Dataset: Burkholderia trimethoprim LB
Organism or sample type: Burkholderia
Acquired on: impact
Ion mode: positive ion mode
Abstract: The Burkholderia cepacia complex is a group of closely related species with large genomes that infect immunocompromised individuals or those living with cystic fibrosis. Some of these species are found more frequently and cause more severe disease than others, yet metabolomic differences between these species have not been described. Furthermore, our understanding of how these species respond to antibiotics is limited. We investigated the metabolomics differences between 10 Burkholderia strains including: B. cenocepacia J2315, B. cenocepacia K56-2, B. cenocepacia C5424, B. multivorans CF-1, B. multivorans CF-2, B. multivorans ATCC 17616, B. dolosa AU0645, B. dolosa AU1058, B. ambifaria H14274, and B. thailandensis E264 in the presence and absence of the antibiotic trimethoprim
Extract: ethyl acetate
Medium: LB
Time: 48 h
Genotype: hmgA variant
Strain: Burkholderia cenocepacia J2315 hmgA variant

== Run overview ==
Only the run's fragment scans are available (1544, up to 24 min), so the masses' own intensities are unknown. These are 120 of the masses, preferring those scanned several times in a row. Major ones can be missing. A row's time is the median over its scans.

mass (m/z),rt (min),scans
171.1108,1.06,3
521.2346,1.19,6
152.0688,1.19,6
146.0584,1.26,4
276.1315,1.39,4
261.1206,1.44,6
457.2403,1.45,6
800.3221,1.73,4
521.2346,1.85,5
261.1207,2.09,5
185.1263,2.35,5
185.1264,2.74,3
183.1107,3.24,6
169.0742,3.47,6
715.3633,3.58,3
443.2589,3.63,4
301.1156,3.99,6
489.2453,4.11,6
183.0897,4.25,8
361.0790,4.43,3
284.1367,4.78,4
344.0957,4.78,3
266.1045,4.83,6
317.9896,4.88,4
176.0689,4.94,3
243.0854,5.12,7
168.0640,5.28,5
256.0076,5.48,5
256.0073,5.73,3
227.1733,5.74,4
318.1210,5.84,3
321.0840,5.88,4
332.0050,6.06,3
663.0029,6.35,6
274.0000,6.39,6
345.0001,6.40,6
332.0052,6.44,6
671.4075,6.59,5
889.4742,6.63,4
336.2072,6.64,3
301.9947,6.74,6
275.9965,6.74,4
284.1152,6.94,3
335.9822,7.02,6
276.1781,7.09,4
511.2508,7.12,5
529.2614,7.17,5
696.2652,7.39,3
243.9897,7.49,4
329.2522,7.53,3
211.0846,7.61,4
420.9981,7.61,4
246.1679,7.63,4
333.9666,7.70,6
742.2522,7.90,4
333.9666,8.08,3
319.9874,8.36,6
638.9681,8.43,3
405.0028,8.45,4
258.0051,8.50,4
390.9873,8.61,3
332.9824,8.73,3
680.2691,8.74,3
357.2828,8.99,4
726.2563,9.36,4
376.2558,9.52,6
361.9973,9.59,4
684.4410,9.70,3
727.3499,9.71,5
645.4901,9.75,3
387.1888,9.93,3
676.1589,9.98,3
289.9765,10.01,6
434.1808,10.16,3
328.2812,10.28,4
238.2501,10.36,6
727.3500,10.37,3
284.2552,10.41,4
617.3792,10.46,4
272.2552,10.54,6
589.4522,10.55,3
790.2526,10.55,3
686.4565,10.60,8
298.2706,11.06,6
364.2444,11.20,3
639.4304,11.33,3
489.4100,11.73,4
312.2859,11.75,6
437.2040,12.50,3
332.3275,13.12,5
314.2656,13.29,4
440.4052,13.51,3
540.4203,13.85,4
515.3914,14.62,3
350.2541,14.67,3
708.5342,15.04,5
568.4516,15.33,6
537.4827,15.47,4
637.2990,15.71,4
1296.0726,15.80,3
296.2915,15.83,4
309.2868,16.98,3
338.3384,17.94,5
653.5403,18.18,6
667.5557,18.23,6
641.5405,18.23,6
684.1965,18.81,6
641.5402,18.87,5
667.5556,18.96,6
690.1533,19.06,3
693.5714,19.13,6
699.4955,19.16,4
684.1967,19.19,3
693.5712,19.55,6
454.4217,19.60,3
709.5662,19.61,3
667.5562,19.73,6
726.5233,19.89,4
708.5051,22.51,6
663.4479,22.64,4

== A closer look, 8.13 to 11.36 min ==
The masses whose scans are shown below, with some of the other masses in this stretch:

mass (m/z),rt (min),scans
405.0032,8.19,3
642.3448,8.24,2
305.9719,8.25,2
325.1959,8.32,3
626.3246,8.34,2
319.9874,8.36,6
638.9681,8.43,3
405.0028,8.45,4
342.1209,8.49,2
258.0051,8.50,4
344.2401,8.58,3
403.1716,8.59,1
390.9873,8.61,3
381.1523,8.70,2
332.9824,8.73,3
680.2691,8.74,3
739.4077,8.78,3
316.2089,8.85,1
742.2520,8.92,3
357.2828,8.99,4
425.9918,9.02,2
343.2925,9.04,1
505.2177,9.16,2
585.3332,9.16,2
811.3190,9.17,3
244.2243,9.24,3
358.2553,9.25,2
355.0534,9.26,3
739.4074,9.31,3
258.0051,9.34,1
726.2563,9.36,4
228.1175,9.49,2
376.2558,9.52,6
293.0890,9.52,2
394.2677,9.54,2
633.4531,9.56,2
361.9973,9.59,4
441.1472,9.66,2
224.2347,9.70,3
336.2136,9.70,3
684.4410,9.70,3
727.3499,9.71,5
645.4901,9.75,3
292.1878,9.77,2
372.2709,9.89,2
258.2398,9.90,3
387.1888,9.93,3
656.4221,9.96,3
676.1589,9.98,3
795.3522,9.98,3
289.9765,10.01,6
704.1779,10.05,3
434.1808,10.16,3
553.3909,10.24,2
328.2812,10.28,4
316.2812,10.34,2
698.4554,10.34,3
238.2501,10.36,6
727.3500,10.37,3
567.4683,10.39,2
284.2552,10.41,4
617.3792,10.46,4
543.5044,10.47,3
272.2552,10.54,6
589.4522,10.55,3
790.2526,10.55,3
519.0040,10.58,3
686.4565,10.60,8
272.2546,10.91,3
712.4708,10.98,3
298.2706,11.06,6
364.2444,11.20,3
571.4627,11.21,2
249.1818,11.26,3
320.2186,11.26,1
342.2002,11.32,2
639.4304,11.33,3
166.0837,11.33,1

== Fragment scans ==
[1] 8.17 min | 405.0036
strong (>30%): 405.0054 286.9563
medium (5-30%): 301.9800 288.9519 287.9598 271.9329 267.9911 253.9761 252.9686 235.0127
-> Likely inorganic or metal-containing ion.

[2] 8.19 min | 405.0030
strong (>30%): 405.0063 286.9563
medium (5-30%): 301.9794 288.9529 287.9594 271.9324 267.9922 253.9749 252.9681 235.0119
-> Likely inorganic or metal-containing ion.

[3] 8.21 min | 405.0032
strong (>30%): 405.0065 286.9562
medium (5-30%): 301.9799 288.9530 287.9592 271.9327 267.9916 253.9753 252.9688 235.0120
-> Likely inorganic or metal-containing ion.

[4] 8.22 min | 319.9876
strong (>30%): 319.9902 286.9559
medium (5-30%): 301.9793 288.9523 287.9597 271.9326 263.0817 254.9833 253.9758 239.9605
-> Likely inorganic or metal-containing ion.

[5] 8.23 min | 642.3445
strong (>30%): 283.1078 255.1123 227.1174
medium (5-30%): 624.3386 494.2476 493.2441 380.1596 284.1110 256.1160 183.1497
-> Precursor loses H2O to 624.3386.

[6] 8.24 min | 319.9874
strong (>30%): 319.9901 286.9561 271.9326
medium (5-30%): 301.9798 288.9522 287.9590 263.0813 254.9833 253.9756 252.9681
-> Likely inorganic or metal-containing ion.

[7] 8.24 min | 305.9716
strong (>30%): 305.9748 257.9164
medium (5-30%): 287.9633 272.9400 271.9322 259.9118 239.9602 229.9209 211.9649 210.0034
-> Likely inorganic or metal-containing ion.

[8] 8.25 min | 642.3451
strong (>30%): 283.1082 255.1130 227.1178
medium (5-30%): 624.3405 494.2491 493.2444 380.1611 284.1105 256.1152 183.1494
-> Precursor loses H2O to 624.3405. Formula candidates: C36H49N3NaO6+ 0.11.

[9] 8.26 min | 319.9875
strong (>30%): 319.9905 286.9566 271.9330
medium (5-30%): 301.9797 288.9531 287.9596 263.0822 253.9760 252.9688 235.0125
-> Likely inorganic or metal-containing ion.

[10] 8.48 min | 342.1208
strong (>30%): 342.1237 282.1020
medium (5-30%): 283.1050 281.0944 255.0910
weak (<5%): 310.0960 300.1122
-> Likely formula C21H15N3O2 ([M+H]+, ion C21H16N3O2+).
Chance of each structure for C21H15N3O2 [M+H]+: COC(=O)c1cc2c([nH]c3ccccc32)c(-c2c[nH]c3ccccc23)n1 0.45; COC(=O)c1cc2c([nH]c3ccccc32)c(-c2cc3ccccc3[nH]2)n1 0.17; other 0.38
Annotated peaks: 342.1237: C21H16N3O2+ precursor; 310.0960: C20H12N3O+ (CH4O lost); 300.1122: C19H14N3O+ (C2H2O lost); 282.1020: C19H12N3+ (C2H4O2 lost); 255.0910: C18H11N2+ (C3H5NO2 lost)

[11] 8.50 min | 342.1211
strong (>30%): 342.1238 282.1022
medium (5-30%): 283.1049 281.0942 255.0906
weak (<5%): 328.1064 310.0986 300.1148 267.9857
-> Likely formula C21H15N3O2 ([M+H]+, ion C21H16N3O2+).
Chance of each structure for C21H15N3O2 [M+H]+: COC(=O)c1cc2c([nH]c3ccccc32)c(-c2c[nH]c3ccccc23)n1 0.45; COC(=O)c1cc2c([nH]c3ccccc32)c(-c2cc3ccccc3[nH]2)n1 0.17; other 0.38
Annotated peaks: 342.1238: C21H16N3O2+ precursor; 282.1022: C19H12N3+ (C2H4O2 lost); 255.0906: C18H11N2+ (C3H5NO2 lost)

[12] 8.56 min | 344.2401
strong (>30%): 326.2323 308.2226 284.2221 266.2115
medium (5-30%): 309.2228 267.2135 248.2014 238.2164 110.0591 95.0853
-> Ion formula C18H34NO5+; adduct and structure open.
Annotated peaks: 326.2323: C18H32NO4+ (H2O lost); 284.2221: C16H30NO3+ (C2H4O2 lost); 266.2115: C16H28NO2+ (C2H6O3 lost); 238.2164: C15H28NO+; 110.0591: C6H8NO+; 95.0853: C7H11+

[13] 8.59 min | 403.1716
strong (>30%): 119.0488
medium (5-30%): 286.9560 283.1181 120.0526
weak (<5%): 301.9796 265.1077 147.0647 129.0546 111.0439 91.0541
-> Likely formula C22H26O7 ([M+H]+, ion C22H27O7+). Likely class: Benzene and substituted derivatives.
Annotated peaks: 129.0546: C6H9O3+; 119.0488: C8H7O+; 111.0439: C6H7O2+

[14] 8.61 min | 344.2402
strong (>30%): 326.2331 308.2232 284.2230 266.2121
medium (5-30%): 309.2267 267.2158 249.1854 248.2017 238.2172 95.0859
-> Ion formula probably C18H34NO5+. This spectrum alone may not be enough to confirm it.

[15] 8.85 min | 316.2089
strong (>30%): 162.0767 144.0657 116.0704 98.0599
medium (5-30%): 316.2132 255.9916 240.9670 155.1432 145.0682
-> C16H29NO5, seen as [M+H]+. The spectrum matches aminoadipic-acid-C10:0, CCCCCCCCCC(=O)NC(CCCC(=O)O)C(=O)O (MSI level 2).
Annotated peaks: 316.2132: C16H30NO5+ precursor; 155.1432: C10H19O+ (*C(=O)CCCCCCCCC); 144.0657: C6H10NO3+; 116.0704: C5H10NO2+; 98.0599: C5H8NO+

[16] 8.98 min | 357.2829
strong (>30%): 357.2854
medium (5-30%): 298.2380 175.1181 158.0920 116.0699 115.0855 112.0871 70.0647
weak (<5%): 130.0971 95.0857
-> C18H36N4O3, seen as [M+H]+. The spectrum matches Arg-C12:0, CCCCCCCCCCCC(=O)NC(CCCN=C(N)N)C(=O)O (MSI level 2). Branching and double-bond position are not determined by this spectrum. Belongs to Organic acids and derivatives / Carboxylic acids and derivatives.
Annotated peaks: 357.2854: C18H37N4O3+ precursor; 175.1181: C6H15N4O2+; 158.0920: C6H12N3O2+; 130.0971: C5H12N3O+; 116.0699: C5H10NO2+; 115.0855: C5H11N2O+; 112.0871: C5H10N3+; 95.0857: C7H11+; 70.0647: C4H8N+

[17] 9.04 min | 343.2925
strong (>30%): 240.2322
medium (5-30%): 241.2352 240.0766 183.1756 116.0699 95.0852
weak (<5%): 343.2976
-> Ion formula C19H39N2O3+; adduct and structure open. Likely class: Carboxylic acids and derivatives.
Annotated peaks: 343.2976: C19H39N2O3+ precursor; 240.2322: C15H30NO+; 116.0699: C5H10NO2+; 95.0852: C7H11+

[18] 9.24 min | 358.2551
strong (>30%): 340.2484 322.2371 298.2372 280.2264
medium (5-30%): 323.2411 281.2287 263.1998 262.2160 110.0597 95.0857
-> Ion formula C19H36NO5+; adduct and structure open.
Annotated peaks: 340.2484: C19H34NO4+ (H2O lost); 322.2371: C19H32NO3+ (2 H2O lost); 298.2372: C17H32NO3+ (C2H4O2 lost); 280.2264: C17H30NO2+ (C2H6O3 lost); 263.1998: C17H27O2+; 262.2160: C17H28NO+; 110.0597: C6H8NO+; 95.0857: C7H11+

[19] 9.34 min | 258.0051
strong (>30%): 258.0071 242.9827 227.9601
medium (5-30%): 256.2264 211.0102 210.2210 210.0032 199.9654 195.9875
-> Likely formula C10H11NOS3 ([M+H]+, ion C10H12NOS3+). Likely class: Benzothiazoles.
Chance of each structure for C10H11NOS3 [M+H]+: CSc1cc(O)c(SC)c2sc(C)nc12 (in silico) 0.09; COc1cc(SC)c2nc(SC)sc2c1 (in silico) 0.09; other 0.82
Annotated peaks: 258.0071: C10H12NOS3+ precursor; 242.9827: C9H9NOS3+•; 227.9601: C8H6NOS3+ (C2H6 lost); 210.0032: C9H8NOS2+ (CH4S lost); 199.9654: C7H6NS3+ (C3H6O lost); 195.9875: C8H6NOS2+ (C2H6S lost)

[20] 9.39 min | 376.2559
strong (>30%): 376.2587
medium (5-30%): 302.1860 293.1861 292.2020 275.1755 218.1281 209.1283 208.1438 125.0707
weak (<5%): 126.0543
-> Ion formula C21H34N3O3+; adduct and structure open. Likely class: Benzene and substituted derivatives.
Annotated peaks: 376.2587: C21H34N3O3+ precursor; 302.1860: C17H24N3O2+ (C4H10O lost); 293.1861: C16H25N2O3+ (C5H9N lost); 292.2020: C16H26N3O2+ (C5H8O lost); 275.1755: C16H23N2O2+; 218.1281: C12H16N3O+; 209.1283: C11H17N2O2+; 208.1438: C11H18N3O+; 126.0543: C6H8NO2+; 125.0707: C6H9N2O+

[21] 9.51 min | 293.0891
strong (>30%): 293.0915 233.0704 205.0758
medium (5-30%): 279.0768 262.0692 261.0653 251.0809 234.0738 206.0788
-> Likely formula C17H12N2O3 ([M+H]+, ion C17H13N2O3+).
Chance of each structure for C17H12N2O3 [M+H]+: Phaitanthrin e, COC(=O)c1c2ccccc2n2c(=O)c3ccccc3[nH]c12 0.08; COC(=O)c1cc(O)c2nccc3c2c1Nc1ccccc1-3 (in silico) 0.07; COC(=O)c1cccc2c1[nH]c1c(=O)c3ccccc3[nH]c12 0.06; methyl 1-(furan-3-yl)-9H-pyrido[3,4-b]indole-3-carboxylate, COC(=O)c1cc2c([nH]c3ccccc32)c(-c2ccoc2)n1 0.04; other 0.75
Annotated peaks: 293.0915: C17H13N2O3+ precursor; 279.0768: C16H11N2O3+ (CH2 lost); 261.0653: C16H9N2O2+ (CH4O lost); 251.0809: C15H11N2O2+ (C2H2O lost); 233.0704: C15H9N2O+ (C2H4O2 lost); 205.0758: C14H9N2+ (C3H4O3 lost)

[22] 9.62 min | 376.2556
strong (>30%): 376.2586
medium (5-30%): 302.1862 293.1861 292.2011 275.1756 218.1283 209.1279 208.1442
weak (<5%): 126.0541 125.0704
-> Ion formula C21H34N3O3+; adduct and structure open. Likely class: Benzene and substituted derivatives.
Annotated peaks: 376.2586: C21H34N3O3+ precursor; 302.1862: C17H24N3O2+ (C4H10O lost); 293.1861: C16H25N2O3+ (C5H9N lost); 292.2011: C16H26N3O2+ (C5H8O lost); 275.1756: C16H23N2O2+; 218.1283: C12H16N3O+; 209.1279: C11H17N2O2+; 208.1442: C11H18N3O+; 126.0541: C6H8NO2+; 125.0704: C6H9N2O+

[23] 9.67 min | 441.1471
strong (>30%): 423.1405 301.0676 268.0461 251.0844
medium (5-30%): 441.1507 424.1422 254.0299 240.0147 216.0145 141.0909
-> Precursor loses H2O to 423.1405. Small ions: 141.0909 C8H13O2+. Formula candidates: C20H29N2O5S2+ 0.24.

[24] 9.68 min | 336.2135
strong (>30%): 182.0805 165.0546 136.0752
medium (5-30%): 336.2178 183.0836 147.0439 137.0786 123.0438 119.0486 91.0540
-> Ion formula C19H30NO4+; adduct and structure open. Likely class: Carboxylic acids and derivatives.
Annotated peaks: 336.2178: C19H30NO4+ precursor; 182.0805: C9H12NO3+; 165.0546: C9H9O3+; 147.0439: C9H7O2+; 136.0752: C8H10NO+; 123.0438: C7H7O2+; 119.0486: C8H7O+; 91.0540: C7H7+

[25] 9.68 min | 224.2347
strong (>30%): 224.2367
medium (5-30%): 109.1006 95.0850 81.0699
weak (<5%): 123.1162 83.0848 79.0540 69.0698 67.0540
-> Ion formula C15H30N+; adduct and structure open.
Annotated peaks: 224.2367: C15H30N+ precursor; 123.1162: C9H15+; 109.1006: C8H13+; 95.0850: C7H11+; 83.0848: C6H11+; 81.0699: C6H9+; 79.0540: C6H7+; 69.0698: C5H9+; 67.0540: C5H7+

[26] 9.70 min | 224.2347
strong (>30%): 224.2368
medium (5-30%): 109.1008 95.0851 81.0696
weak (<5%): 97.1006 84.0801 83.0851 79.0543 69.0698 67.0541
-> Ion formula C15H30N+; adduct and structure open.
Annotated peaks: 224.2368: C15H30N+ precursor; 109.1008: C8H13+; 97.1006: C7H13+; 95.0851: C7H11+; 84.0801: C5H10N+; 83.0851: C6H11+; 81.0696: C6H9+; 79.0543: C6H7+; 69.0698: C5H9+; 67.0541: C5H7+

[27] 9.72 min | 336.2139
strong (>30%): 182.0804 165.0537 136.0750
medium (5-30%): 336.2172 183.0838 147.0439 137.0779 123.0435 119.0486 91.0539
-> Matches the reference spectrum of C10:0 N-Acyl Tyrosine. Formula C19H29NO4, ion [M+H]+, structure CCCCCCCCCC(=O)NC(Cc1ccc(O)cc1)C(=O)O. Class: Organic acids and derivatives > Carboxylic acids and derivatives.
Annotated peaks: 336.2172: C19H30NO4+ precursor; 182.0804: C9H12NO3+ (*NC(Cc1ccc(O)cc1)C(=O)O); 165.0537: C9H9O3+ (*C(Cc1ccc(O)cc1)C(=O)O); 147.0439: C9H7O2+; 136.0750: C8H10NO+ tyrosine immonium; 123.0435: C7H7O2+; 119.0486: C8H7O+; 91.0539: C7H7+ benzyl/tropylium

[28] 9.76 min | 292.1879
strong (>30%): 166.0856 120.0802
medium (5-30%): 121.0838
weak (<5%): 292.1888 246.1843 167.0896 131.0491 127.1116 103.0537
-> C17H25NO3, seen as [M+H]+. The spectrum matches Phe-C8:0, CCCCCCCC(=O)NC(Cc1ccccc1)C(=O)O (MSI level 2).
Annotated peaks: 292.1888: C17H26NO3+ precursor; 246.1843: C16H24NO+ (CH2O2 lost); 166.0856: C9H12NO2+ (*NC(Cc1ccccc1)C(=O)O); 131.0491: C9H7O+; 127.1116: C8H15O+ (*C(=O)CCCCCCC); 120.0802: C8H10N+ phenylalanine immonium; 103.0537: C8H7+

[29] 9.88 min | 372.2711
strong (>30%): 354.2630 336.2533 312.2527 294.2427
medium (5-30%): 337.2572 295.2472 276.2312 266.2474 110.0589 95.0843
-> Likely formula C20H37NO5 ([M+H]+, ion C20H38NO5+).
Annotated peaks: 354.2630: C20H36NO4+ (H2O lost); 336.2533: C20H34NO3+ (2 H2O lost); 312.2527: C18H34NO3+ (C2H4O2 lost); 294.2427: C18H32NO2+ (C2H6O3 lost); 276.2312: C18H30NO+; 266.2474: C17H32NO+; 110.0589: C6H8NO+

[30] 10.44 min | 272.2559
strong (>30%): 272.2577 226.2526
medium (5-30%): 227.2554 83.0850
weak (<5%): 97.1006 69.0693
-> Ion formula C16H34NO2+; adduct and structure open. Likely class: Carboxylic acids and derivatives.
Annotated peaks: 272.2577: C16H34NO2+ precursor; 226.2526: C15H32N+ (CH2O2 lost); 97.1006: C7H13+; 83.0850: C6H11+

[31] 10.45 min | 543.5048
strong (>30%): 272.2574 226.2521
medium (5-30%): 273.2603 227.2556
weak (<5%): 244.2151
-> Ion formula C32H67N2O4+; adduct and structure open.
Annotated peaks: 272.2574: C16H34NO2+; 226.2521: C15H32N+

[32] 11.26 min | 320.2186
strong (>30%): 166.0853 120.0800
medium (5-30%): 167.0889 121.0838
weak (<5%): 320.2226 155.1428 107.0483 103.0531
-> Likely Phe-C10:0, CCCCCCCCCC(=O)NC(Cc1ccccc1)C(=O)O (C19H29NO3, [M+H]+). Likely class: Carboxylic acids and derivatives.
Chance of each structure for C19H29NO3 [M+H]+: Phe-C10:0, CCCCCCCCCC(=O)NC(Cc1ccccc1)C(=O)O 0.78; other 0.22
Annotated peaks: 320.2226: C19H30NO3+ precursor; 166.0853: C9H12NO2+ (*NC(Cc1ccccc1)C(=O)O); 155.1428: C10H19O+ (*C(=O)CCCCCCCCC); 120.0800: C8H10N+ phenylalanine immonium

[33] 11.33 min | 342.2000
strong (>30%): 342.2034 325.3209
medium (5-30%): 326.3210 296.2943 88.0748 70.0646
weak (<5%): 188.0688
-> Comes out with scan 32, and together they fit one molecule, C19H29NO3, as [M+H]+ there and [M+Na]+ here. So this ion is probably C19H29NNaO3+.

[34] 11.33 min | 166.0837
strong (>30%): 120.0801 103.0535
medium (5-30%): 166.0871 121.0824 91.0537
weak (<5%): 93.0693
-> Precursor loses CH2O2 to 120.0801. Small ions: 120.0801 C8H10N+, 91.0537 C7H7+. Often a marker: 120.0801 (phenylalanine immonium); isomers are possible.

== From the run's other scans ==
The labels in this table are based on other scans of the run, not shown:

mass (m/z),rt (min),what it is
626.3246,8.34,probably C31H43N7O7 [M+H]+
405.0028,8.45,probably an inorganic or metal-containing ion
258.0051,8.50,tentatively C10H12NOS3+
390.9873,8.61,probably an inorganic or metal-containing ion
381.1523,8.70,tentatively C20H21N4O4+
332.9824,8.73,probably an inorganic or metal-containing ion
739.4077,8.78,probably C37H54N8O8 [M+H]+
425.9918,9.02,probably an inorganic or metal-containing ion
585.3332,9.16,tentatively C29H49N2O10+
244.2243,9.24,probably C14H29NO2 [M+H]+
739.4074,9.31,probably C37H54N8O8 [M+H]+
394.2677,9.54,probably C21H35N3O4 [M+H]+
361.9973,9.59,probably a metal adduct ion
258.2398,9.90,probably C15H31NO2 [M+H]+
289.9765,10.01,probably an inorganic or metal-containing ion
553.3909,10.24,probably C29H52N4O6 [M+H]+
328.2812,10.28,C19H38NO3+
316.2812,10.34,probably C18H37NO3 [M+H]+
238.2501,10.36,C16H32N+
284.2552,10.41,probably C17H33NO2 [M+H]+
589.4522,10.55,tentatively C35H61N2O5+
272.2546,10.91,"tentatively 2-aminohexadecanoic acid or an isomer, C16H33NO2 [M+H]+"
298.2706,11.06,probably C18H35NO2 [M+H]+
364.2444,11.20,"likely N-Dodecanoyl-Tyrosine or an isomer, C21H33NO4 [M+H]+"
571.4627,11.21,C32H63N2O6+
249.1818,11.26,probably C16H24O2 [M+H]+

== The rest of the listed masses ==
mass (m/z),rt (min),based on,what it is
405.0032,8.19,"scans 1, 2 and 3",probably an inorganic or metal-containing ion
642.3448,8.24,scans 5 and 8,unknown
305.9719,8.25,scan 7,probably an inorganic or metal-containing ion
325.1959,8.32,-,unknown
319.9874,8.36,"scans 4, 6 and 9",probably an inorganic or metal-containing ion
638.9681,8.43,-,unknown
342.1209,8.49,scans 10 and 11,probably C21H15N3O2 [M+H]+
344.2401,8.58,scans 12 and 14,C18H34NO5+
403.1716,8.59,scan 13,probably C22H26O7 [M+H]+
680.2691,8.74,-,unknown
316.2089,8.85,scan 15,"putatively aminoadipic-acid-C10:0, C16H29NO5 [M+H]+"
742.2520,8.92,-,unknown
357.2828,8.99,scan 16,"putatively Arg-C12:0 or an isomer, C18H36N4O3 [M+H]+"
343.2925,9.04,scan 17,C19H39N2O3+
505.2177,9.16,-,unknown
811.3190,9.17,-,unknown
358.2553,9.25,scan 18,C19H36NO5+
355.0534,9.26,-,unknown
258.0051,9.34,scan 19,probably C10H11NOS3 [M+H]+
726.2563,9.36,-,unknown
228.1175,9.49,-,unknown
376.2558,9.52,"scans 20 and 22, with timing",probably [M+H-H2O]+ of the molecule that gives 394.2677 (C21H35N3O4)
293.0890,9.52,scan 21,probably C17H12N2O3 [M+H]+
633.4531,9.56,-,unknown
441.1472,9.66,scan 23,unknown
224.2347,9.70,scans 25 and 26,C15H30N+
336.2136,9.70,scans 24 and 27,"putatively C10:0 N-Acyl Tyrosine, C19H29NO4 [M+H]+"
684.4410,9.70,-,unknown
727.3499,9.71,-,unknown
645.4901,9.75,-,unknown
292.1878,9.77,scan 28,"putatively Phe-C8:0, C17H25NO3 [M+H]+"
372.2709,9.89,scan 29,probably C20H37NO5 [M+H]+
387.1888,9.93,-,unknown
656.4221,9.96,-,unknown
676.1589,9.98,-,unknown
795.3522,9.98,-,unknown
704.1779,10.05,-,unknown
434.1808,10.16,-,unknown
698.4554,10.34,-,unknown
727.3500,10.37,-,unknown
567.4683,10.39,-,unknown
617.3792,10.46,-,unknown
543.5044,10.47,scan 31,C32H67N2O4+
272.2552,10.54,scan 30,C16H34NO2+
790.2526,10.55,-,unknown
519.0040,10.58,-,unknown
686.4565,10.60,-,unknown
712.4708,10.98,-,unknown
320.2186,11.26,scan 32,"likely Phe-C10:0, C19H29NO3 [M+H]+"
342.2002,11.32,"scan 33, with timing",probably [M+Na]+ of the molecule that gives 320.2186 (likely Phe-C10:0)
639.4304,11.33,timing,probably [2M+H]+ of the molecule that gives 320.2186 (likely Phe-C10:0)
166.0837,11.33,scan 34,unknown

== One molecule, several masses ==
- At 9.54 min, 2 masses probably come from one molecule, C21H35N3O4: 394.2677 [M+H]+ and 376.2558 [M+H-H2O]+.
- At 11.26 min, 3 masses probably come from one molecule, likely Phe-C10:0 (C19H29NO3): 320.2186 [M+H]+, 342.2002 [M+Na]+ and 639.4304 [2M+H]+.